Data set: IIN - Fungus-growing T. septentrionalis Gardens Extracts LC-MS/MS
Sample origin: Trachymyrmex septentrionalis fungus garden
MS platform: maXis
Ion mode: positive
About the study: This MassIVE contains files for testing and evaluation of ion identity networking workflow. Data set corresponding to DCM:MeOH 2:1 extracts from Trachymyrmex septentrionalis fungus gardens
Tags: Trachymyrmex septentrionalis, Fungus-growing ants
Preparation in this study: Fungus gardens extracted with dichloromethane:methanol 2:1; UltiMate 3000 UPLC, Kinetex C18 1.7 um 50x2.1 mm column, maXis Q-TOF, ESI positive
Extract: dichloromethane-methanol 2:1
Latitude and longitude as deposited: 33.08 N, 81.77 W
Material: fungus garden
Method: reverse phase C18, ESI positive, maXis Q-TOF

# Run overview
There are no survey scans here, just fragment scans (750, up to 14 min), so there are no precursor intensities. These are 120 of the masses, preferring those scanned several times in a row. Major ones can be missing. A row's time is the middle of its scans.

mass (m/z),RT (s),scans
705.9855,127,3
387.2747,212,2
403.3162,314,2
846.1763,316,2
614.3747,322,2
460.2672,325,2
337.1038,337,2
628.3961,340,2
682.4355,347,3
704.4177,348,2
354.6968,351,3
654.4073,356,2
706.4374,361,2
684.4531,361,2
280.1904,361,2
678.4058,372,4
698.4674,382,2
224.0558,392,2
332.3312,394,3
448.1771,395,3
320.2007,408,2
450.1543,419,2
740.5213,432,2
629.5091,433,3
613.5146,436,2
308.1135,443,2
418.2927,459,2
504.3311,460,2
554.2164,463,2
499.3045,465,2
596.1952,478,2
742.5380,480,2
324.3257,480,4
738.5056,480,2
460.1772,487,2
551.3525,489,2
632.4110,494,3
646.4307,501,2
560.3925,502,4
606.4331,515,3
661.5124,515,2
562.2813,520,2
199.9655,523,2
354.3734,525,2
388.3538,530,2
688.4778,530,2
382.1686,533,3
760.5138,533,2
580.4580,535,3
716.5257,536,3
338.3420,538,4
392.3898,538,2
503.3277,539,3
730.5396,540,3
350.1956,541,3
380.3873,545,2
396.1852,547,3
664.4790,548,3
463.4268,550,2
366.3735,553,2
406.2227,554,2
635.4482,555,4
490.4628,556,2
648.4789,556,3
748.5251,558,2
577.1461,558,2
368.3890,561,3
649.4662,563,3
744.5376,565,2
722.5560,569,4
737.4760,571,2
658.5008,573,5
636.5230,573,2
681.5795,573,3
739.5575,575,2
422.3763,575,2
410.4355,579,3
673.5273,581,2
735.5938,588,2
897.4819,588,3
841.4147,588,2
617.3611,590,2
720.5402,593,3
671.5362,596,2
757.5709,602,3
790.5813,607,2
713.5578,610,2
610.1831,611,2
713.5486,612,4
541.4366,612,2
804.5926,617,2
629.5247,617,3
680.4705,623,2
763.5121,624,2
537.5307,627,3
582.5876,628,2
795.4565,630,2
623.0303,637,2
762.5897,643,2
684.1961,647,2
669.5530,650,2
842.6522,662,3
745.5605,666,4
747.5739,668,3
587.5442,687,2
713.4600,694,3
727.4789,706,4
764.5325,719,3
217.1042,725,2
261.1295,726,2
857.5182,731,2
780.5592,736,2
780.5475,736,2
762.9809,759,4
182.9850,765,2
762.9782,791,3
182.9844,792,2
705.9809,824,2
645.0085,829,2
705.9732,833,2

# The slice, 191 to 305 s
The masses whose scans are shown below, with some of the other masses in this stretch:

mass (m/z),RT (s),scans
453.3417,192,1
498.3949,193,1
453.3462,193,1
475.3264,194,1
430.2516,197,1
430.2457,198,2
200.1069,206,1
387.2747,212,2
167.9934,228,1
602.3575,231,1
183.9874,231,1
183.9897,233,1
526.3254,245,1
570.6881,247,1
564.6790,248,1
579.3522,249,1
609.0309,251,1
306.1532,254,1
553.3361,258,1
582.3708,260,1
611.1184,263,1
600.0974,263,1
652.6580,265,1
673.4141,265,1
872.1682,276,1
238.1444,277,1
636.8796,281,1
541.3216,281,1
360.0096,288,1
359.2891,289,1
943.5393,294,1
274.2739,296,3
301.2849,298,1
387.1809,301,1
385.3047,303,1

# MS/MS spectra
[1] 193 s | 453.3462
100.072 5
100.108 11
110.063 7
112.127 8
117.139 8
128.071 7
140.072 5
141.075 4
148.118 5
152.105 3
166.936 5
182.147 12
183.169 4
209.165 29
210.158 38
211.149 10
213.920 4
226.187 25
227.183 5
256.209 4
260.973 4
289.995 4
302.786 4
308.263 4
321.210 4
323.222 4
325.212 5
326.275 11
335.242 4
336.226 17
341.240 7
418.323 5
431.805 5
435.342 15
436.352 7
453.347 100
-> Ion formula probably C24H45N4O4+. A better scan would help confirm this.

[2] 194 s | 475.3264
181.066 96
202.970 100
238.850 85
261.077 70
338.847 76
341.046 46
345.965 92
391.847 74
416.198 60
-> Ion formula probably C24H44N4NaO4+. This ion alone may not settle the call.

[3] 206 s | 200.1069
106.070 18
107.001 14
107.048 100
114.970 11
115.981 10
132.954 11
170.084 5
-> Ion formula probably C13H14NO+. A better scan would help confirm this. Much of the strong signal is not assigned to this ion.

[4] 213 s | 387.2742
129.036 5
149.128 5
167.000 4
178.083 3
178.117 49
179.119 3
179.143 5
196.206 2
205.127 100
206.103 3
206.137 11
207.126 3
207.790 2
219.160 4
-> Ion formula probably C20H36N4NaO2+. A better scan would help confirm this. Much of the strong signal is not assigned to this ion.

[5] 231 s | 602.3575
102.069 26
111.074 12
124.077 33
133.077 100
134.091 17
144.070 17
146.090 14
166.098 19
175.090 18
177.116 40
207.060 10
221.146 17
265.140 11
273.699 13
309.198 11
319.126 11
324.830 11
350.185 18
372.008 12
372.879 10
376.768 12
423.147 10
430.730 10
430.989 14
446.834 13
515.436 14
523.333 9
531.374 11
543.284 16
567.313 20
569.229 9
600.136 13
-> Neutral losses: C3H9N to 543.284. Low-mass fragments fit 124.077 C7H10NO+. Formula: undetermined. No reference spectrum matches.

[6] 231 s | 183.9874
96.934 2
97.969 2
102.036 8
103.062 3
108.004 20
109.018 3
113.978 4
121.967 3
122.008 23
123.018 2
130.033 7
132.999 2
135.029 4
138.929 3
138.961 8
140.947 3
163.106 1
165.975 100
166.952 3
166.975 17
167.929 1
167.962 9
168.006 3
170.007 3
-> Ion formula probably C7H6NOS2+. The call may need more than this one scan.

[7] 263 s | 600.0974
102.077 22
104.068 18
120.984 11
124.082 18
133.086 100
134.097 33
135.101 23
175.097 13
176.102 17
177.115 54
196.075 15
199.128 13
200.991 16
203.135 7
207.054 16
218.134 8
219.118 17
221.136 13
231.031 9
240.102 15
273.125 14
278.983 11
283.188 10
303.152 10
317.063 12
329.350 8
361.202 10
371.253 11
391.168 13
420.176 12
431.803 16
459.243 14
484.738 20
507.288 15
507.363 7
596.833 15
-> Low-mass fragments fit 135.101 C6H15O3+, 134.097 C9H12N+. Formula: undetermined. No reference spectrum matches.

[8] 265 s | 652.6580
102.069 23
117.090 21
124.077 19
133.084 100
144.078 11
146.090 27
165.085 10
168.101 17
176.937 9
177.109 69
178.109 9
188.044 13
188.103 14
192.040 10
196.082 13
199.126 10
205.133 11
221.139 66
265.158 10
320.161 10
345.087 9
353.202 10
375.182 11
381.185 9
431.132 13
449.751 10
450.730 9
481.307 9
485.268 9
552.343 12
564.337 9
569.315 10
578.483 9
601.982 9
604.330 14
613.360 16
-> Ion formula probably C42H86NO3+. The call may need more than this one scan. Much of the strong signal is not assigned to this ion.

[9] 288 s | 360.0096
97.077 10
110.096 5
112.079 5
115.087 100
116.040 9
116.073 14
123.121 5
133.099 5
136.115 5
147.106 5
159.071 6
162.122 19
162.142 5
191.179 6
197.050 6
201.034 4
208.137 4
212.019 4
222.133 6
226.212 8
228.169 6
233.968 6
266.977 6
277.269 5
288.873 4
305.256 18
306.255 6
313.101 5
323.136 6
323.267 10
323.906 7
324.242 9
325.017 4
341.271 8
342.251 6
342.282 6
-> Low-mass fragments fit 115.087 C5H11N2O+, 97.077 C5H9N2+. Formula: undetermined. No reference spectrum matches.

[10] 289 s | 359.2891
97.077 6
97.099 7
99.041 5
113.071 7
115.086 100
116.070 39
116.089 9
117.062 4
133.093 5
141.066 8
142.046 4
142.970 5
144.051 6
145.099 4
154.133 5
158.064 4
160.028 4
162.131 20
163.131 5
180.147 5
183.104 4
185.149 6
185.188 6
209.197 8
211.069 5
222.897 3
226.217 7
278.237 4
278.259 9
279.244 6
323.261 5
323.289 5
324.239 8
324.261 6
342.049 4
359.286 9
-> Low-mass fragments fit 116.070 C5H10NO2+, 115.086 C5H11N2O+, 113.071 C5H9N2O+, 97.077 C5H9N2+. Tentative formulas, best first: C19H39N2O4+, score 0.17. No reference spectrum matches.

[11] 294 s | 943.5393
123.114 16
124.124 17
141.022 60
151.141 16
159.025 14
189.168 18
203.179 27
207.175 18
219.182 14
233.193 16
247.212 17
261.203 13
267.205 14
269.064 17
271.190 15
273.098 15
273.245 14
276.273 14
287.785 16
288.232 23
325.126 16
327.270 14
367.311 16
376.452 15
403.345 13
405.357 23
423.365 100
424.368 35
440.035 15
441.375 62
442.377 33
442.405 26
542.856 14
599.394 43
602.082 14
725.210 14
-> Ion formula probably C47H79N2O17+.
Assigned peaks: 203.179 = C15H23+; 207.175 = C14H23O+; 267.205 = C15H27N2O2+; 269.064 = C12H13O7+; 271.190 = C15H27O4+; 273.098 = C12H17O7+; 288.232 = C19H30NO+; 327.270 = C23H35O+; 367.311 = C25H39N2+; 405.357 = C23H49O5+; 423.365 = C30H47O+; 441.375 = C30H49O2+; 442.405 = C30H52NO+

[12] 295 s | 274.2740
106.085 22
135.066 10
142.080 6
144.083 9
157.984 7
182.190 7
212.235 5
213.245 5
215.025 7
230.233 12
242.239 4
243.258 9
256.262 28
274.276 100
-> Ion C16H36NO2+, likely [M+H]+ of C16H35NO2; structure open.

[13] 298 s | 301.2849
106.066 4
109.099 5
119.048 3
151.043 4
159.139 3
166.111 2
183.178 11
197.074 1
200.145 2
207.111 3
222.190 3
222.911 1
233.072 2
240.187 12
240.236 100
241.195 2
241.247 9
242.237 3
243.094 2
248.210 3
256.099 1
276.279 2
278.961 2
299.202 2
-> Ion C17H37N2O2+, likely [M+H]+ of C17H36N2O2; structure open. Much of the strong signal is not assigned to this ion.

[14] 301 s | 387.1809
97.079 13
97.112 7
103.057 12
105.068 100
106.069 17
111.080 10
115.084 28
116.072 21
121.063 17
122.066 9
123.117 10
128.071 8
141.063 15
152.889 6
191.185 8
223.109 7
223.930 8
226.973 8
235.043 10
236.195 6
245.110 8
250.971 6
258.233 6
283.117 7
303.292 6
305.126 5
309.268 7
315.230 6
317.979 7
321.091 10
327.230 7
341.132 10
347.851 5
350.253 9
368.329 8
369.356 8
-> Ion formula probably C22H27O6+. Much of the strong signal is not assigned to this ion.

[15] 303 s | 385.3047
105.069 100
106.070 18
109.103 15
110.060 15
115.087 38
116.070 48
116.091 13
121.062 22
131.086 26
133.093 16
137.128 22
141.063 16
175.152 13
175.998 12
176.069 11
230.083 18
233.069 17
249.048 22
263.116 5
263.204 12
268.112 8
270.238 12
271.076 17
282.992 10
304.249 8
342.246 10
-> Low-mass fragments fit 131.086 C10H11+, 116.070 C5H10NO2+, 115.087 C5H11N2O+. Tentative formulas, best first: C21H41N2O4+, score 0.09. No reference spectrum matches.

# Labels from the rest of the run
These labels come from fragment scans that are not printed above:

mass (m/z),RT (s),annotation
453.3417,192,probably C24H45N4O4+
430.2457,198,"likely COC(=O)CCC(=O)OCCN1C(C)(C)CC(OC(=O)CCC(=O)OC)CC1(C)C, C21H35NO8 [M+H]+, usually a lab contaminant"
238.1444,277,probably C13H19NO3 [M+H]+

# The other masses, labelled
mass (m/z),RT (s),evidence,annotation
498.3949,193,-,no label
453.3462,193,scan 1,tentatively C24H45N4O4+
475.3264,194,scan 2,tentatively C24H44N4NaO4+
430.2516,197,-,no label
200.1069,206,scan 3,tentatively C13H14NO+ (the spectrum may be mixed)
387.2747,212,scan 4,tentatively C20H36N4NaO2+ (the spectrum may be mixed)
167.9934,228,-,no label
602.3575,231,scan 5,no label
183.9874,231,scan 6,tentatively C7H6NOS2+
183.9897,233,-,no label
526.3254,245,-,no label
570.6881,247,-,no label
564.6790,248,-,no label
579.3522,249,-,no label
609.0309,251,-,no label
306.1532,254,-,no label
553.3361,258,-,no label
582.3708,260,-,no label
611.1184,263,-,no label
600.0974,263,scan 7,no label
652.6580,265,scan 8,tentatively C42H86NO3+ (the spectrum may be mixed)
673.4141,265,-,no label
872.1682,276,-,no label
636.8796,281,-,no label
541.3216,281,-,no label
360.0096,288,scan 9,no label
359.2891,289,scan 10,no label
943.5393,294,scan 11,tentatively C47H79N2O17+
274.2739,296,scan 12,probably C16H35NO2 [M+H]+
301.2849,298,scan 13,probably C17H36N2O2 [M+H]+ (the spectrum may be mixed)
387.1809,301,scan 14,tentatively C22H27O6+ (the spectrum may be mixed)
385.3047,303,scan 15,no label